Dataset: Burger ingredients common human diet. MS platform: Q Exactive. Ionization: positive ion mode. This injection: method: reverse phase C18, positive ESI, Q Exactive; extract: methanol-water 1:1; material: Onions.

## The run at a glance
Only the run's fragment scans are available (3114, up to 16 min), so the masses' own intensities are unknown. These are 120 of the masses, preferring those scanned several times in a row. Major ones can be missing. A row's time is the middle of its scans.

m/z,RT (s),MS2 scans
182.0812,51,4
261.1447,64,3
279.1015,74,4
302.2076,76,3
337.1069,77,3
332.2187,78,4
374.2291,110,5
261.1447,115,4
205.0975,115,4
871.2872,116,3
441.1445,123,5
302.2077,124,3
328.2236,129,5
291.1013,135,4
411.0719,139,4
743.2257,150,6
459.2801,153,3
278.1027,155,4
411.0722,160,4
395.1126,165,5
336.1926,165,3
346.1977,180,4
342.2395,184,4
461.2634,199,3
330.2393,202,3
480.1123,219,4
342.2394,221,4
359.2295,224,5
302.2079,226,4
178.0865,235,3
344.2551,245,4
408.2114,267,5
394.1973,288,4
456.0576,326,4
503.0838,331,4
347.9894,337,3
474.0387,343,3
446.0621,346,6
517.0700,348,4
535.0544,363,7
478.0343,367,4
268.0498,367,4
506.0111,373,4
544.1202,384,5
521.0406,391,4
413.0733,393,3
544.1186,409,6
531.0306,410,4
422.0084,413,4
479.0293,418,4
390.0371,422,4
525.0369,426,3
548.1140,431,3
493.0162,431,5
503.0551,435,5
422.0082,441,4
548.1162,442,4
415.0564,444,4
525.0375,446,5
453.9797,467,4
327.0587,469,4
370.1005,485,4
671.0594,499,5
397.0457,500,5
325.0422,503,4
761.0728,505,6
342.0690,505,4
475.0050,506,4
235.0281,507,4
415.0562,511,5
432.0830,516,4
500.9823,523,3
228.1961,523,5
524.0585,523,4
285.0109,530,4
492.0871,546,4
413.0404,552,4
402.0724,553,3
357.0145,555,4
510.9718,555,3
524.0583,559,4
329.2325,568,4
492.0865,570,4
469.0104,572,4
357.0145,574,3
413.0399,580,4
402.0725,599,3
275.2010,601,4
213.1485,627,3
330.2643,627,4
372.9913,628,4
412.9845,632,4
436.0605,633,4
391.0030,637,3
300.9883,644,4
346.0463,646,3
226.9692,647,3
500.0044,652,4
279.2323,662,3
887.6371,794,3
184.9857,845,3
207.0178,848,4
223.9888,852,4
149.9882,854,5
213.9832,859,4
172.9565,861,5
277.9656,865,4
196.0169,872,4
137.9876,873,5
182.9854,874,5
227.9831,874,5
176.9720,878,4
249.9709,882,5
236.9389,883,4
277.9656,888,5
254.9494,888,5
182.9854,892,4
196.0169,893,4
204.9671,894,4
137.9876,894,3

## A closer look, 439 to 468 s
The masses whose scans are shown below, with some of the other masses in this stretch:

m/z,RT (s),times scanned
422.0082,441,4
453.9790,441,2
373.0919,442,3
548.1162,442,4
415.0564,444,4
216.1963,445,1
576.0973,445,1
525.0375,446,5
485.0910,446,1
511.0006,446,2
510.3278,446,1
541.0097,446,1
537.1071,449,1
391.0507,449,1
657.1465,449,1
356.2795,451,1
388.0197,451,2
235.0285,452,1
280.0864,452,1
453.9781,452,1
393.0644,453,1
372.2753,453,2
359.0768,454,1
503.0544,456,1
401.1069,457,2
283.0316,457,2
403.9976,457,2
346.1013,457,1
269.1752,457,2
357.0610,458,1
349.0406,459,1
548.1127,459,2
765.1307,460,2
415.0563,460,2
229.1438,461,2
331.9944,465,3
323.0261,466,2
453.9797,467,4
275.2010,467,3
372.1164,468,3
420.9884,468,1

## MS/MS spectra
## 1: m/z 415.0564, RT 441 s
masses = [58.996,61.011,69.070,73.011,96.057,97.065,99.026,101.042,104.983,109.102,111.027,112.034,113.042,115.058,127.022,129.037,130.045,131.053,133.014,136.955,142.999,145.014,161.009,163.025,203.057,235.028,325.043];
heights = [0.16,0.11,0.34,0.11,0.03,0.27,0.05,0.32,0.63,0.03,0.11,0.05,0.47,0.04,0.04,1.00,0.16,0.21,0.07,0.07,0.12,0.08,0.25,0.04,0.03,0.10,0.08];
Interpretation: Small ions: 97.065 C6H9O+, 69.070 C5H9+. No confident formula. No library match.

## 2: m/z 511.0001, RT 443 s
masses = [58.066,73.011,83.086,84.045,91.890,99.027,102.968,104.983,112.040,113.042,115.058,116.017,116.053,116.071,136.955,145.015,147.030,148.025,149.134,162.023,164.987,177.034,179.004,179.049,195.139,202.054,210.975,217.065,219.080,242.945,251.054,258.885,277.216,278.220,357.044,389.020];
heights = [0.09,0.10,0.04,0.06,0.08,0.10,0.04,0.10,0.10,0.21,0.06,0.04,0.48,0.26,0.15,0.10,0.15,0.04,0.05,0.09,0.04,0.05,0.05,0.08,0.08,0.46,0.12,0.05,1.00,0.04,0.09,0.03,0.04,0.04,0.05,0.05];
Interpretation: Small ions: 116.071 C5H10NO2+, 112.040 C5H6NO2+, 84.045 C4H6NO+. No confident formula. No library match.

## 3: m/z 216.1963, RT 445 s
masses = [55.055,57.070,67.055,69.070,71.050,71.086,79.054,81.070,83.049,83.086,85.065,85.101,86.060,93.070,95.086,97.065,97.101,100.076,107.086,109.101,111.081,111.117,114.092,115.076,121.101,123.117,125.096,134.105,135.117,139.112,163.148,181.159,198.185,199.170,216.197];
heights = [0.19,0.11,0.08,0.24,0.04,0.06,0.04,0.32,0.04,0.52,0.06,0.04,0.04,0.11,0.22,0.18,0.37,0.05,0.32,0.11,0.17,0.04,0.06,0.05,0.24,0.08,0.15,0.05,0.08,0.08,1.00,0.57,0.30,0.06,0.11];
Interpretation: Composition C12H26NO2+; not identified further.
Annotated peaks: m/z 55.055 C4H7+ | m/z 57.070 C4H9+ | m/z 67.055 C5H7+ | m/z 69.070 C5H9+ | m/z 71.050 C4H7O+ | m/z 71.086 C5H11+ | m/z 81.070 C6H9+ | m/z 83.086 C6H11+ | m/z 85.065 C5H9O+ | m/z 85.101 C6H13+ | m/z 93.070 C7H9+ | m/z 95.086 C7H11+ | m/z 97.065 C6H9O+ | m/z 97.101 C7H13+ | m/z 100.076 C5H10NO+ | m/z 107.086 C8H11+ | m/z 109.101 C8H13+ | m/z 111.081 C7H11O+ | m/z 114.092 C6H12NO+ | m/z 115.076 C6H11O2+ | m/z 121.101 C9H13+ | m/z 123.117 C9H15+ | m/z 135.117 C10H15+ | m/z 139.112 C9H15O+ | m/z 163.148 C12H19+ loss of 2 H2O + NH3 | m/z 181.159 C12H21O+ loss of H2O + NH3 | m/z 198.185 C12H24NO+ loss of H2O | m/z 199.170 C12H23O2+ loss of NH3 | m/z 216.197 precursor

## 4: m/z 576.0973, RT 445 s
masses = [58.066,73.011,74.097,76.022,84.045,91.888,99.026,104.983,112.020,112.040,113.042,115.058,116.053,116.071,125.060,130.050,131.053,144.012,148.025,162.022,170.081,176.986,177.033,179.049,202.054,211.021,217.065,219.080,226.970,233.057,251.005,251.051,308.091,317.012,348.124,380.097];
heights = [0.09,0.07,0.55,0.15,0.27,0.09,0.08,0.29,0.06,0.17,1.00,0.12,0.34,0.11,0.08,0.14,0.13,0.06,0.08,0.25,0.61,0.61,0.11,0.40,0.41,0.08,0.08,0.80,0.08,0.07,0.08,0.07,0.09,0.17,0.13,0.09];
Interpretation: Small ions: 170.081 C8H12NO3+, 130.050 C5H8NO3+, 125.060 C7H9O2+, 116.071 C5H10NO2+, 112.040 C5H6NO2+, 84.045 C4H6NO+, 74.097 C4H12N+, 58.066 C3H8N+. Possible markers: 84.045 (glutamate or glutamine fragment). No confident formula. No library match.

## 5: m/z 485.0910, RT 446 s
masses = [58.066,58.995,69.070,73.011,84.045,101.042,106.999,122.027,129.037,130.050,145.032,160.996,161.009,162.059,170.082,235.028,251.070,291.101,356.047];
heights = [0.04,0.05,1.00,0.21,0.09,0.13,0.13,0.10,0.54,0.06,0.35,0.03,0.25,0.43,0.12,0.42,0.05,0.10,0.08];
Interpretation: Small ions: 170.082 C8H12NO3+, 130.050 C5H8NO3+, 84.045 C4H6NO+, 69.070 C5H9+. Candidate ion formulas, none certain: C16H25N2O11S2+ 0.27. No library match.

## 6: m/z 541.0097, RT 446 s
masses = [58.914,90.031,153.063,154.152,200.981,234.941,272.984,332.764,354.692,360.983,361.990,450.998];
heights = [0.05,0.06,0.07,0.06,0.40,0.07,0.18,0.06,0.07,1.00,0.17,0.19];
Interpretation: Reads as inorganic or metal-containing ion.

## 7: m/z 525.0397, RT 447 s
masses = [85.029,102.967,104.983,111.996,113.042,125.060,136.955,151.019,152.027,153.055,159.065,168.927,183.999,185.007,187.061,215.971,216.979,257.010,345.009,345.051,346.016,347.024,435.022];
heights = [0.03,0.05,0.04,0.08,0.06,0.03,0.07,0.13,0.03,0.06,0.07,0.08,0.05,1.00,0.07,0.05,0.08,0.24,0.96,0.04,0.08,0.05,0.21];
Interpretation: Small ions: 159.065 C7H11O4+, 153.055 C8H9O3+. No confident formula. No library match.

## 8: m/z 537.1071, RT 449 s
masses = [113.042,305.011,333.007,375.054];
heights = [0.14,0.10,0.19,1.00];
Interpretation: Level 4: C24H24O12S | [M+H]+.
Annotated peaks: m/z 113.042 C6H9S+ | m/z 305.011 C14H9O6S+ | m/z 333.007 C15H9O7S+ | m/z 375.054 C18H15O7S+

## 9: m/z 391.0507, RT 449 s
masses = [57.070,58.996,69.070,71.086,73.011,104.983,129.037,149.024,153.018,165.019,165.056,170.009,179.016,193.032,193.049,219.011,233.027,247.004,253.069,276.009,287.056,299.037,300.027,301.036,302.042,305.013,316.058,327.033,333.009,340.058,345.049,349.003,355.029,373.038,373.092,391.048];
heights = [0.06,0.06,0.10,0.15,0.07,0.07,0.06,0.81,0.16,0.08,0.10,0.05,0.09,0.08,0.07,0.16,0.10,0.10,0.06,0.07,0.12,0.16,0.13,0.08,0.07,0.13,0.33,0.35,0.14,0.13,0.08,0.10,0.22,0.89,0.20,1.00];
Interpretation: Precursor loses 2 H2O to 355.029, C3H6 to 349.003. Small ions: 71.086 C5H11+, 69.070 C5H9+, 57.070 C4H9+. No confident formula. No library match.

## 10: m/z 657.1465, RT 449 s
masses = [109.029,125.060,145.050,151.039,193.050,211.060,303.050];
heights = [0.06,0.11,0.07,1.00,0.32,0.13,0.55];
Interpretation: Composition C31H29O16+; not identified further.
Annotated peaks: m/z 109.029 C6H5O2+ | m/z 125.060 C7H9O2+ | m/z 145.050 C6H9O4+ | m/z 151.039 C8H7O3+ | m/z 193.050 C10H9O4+ | m/z 211.060 C10H11O5+ | m/z 303.050 C15H11O7+

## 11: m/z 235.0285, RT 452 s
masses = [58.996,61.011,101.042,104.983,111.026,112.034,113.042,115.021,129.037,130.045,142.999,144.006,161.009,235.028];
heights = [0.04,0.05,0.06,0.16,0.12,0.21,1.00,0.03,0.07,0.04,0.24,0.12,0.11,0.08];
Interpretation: Composition C9H15OS3+; not identified further.
Annotated peaks: m/z 58.996 C2H3S+ | m/z 61.011 C2H5S+ | m/z 101.042 C5H9S+ | m/z 104.983 C3H5S2+ | m/z 111.026 C6H7S+ | m/z 113.042 C6H9S+ | m/z 129.037 C6H9OS+ | m/z 142.999 C6H7S2+ loss of C3H8OS | m/z 161.009 C6H9OS2+ loss of C3H6S | m/z 235.028 precursor

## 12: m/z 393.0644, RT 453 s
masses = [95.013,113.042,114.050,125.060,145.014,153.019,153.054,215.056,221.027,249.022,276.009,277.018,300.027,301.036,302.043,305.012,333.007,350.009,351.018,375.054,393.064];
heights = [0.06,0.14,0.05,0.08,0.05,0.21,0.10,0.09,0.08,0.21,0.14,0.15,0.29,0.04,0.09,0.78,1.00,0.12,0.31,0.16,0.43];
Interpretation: Precursor ion composition C18H17O8S+; no structure assigned.
Annotated peaks: m/z 95.013 C5H3O2+ | m/z 113.042 C6H9S+ | m/z 125.060 C7H9O2+ | m/z 145.014 C5H5O5+ | m/z 153.019 C7H5O4+ | m/z 153.054 C8H9O3+ | m/z 215.056 C9H11O6+ | m/z 221.027 C11H9O3S+ | m/z 249.022 C12H9O4S+ | m/z 276.009 C13H8O5S+• | m/z 277.018 C13H9O5S+ | m/z 300.027 C15H8O7+• | m/z 301.036 C15H9O7+ loss of C3H8OS | m/z 305.012 C14H9O6S+ loss of C4H8O2 | m/z 333.007 C15H9O7S+ loss of C3H8O | m/z 350.009 C15H10O8S+• | m/z 351.018 C15H11O8S+ loss of C3H6 | m/z 375.054 C18H15O7S+ loss of H2O | m/z 393.064 precursor

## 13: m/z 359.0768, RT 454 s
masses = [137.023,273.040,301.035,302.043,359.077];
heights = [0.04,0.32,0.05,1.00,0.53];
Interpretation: C18H15O8+; most likely C18H14O8 as [M+H]+. No structure assigned. Class: Flavonoids.
Ranked candidates for C18H14O8 [M+H]+: COc1c(O)cc2oc(-c3ccc(O)cc3)c(OC(C)=O)c(=O)c2c1O, p=0.06 | COc1c(-c2ccc(OC(C)=O)c(O)c2)oc2cc(O)cc(O)c2c1=O (in silico), p=0.04 | COc1c(-c2ccc(O)c(O)c2)oc2cc(OC(C)=O)cc(O)c2c1=O (in silico), p=0.03 | COc1c(-c2ccc(O)c(OC(C)=O)c2)oc2cc(O)cc(O)c2c1=O (in silico), p=0.03 | other, p=0.84
Annotated peaks: m/z 137.023 C7H5O3+ | m/z 273.040 C14H9O6+ loss of C4H6O2 | m/z 301.035 C15H9O7+ loss of C3H6O | m/z 302.043 C15H10O7+• | m/z 359.077 precursor

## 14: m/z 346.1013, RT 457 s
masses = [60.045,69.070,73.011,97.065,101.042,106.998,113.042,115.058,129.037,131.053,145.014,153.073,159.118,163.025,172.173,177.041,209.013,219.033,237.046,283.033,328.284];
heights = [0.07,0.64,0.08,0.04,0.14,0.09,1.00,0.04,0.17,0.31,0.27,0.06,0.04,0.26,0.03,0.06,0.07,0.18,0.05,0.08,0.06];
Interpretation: Small ions: 69.070 C5H9+, 60.045 C2H6NO+. No confident formula. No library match.

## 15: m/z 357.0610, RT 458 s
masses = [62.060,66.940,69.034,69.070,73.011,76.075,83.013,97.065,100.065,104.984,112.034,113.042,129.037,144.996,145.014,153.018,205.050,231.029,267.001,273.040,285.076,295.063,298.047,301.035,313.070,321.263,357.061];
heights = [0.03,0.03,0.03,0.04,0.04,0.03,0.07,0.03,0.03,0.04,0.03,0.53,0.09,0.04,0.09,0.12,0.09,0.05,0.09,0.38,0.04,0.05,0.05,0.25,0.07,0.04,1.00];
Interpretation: Best ion formula, uncertain: C18H13O8+.
Annotated peaks: m/z 69.034 C4H5O+ | m/z 83.013 C4H3O2+ | m/z 145.014 C5H5O5+ | m/z 153.018 C7H5O4+ | m/z 205.050 C11H9O4+ | m/z 231.029 C12H7O5+ | m/z 273.040 C14H9O6+ loss of C4H4O2 | m/z 285.076 C16H13O5+ loss of C2O3 | m/z 301.035 C15H9O7+ loss of C3H4O | m/z 313.070 C17H13O6+ loss of CO2 | m/z 357.061 precursor

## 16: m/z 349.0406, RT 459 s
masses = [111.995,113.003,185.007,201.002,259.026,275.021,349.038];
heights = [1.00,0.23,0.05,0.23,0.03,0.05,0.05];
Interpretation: Candidate ion formulas, none certain: C16H14ClN2O3S+ 0.08. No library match.

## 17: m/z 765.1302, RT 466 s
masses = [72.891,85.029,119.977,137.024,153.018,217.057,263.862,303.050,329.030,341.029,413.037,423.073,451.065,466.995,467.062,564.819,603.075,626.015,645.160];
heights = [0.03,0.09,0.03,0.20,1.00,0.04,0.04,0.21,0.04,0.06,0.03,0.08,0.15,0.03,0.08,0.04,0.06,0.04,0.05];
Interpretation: Composition C36H29O19+; not identified further. Class: Flavonoids.
Ranked candidates for C36H28O19 [M+H]+: O=C1c2c(O)cc(O)cc2OC2(c3ccc(O)c(O)c3)OC12c1c(O)cc(O)c2c(=O)c(OC3OC(CO)C(O)C(O)C3O)c(-c3ccc(O)c(O)c3)oc12 (in silico), p=0.12 | O=C1c2c(O)cc(OC3OC(CO)C(O)C(O)C3O)cc2OC2(c3ccc(O)c(O)c3)OC12c1c(O)cc(O)c2c(=O)c(O)c(-c3ccc(O)c(O)c3)oc12 (in silico), p=0.05 | O=C1c2c(O)cc(O)cc2OC2(c3ccc(O)c(O)c3)OC12c1c(O)cc(O)c2c(=O)c(O)c(-c3ccc(OC4OC(CO)C(O)C(O)C4O)c(O)c3)oc12, p=0.04 | other, p=0.79
Annotated peaks: m/z 85.029 C4H5O2+ | m/z 137.024 C7H5O3+ | m/z 153.018 C7H5O4+ | m/z 303.050 C15H11O7+ | m/z 341.029 C17H9O8+ | m/z 423.073 C22H15O9+ | m/z 451.065 C23H15O10+ | m/z 467.062 C23H15O11+

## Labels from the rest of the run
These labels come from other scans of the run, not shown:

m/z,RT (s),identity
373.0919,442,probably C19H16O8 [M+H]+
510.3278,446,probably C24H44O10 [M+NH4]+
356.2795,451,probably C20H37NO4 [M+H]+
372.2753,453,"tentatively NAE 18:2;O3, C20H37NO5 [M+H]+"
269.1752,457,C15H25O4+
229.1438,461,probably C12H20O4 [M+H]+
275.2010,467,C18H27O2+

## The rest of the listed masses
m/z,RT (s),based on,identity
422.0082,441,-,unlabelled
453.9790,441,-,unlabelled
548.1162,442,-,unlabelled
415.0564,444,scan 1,unlabelled
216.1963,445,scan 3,C12H26NO2+
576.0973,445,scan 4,unlabelled
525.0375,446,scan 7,unlabelled
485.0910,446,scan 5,unlabelled
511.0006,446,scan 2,unlabelled
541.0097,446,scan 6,probably an inorganic or metal-containing ion
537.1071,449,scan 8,probably C24H24O12S [M+H]+
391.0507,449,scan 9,unlabelled
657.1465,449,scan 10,C31H29O16+
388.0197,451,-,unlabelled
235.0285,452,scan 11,C9H15OS3+
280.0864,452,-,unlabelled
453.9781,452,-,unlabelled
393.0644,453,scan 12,C18H17O8S+
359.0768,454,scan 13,probably C18H14O8 [M+H]+
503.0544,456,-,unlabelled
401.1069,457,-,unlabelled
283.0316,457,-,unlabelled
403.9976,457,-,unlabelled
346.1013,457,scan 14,unlabelled
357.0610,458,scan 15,tentatively C18H13O8+
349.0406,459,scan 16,unlabelled
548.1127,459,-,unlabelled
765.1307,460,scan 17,C36H29O19+
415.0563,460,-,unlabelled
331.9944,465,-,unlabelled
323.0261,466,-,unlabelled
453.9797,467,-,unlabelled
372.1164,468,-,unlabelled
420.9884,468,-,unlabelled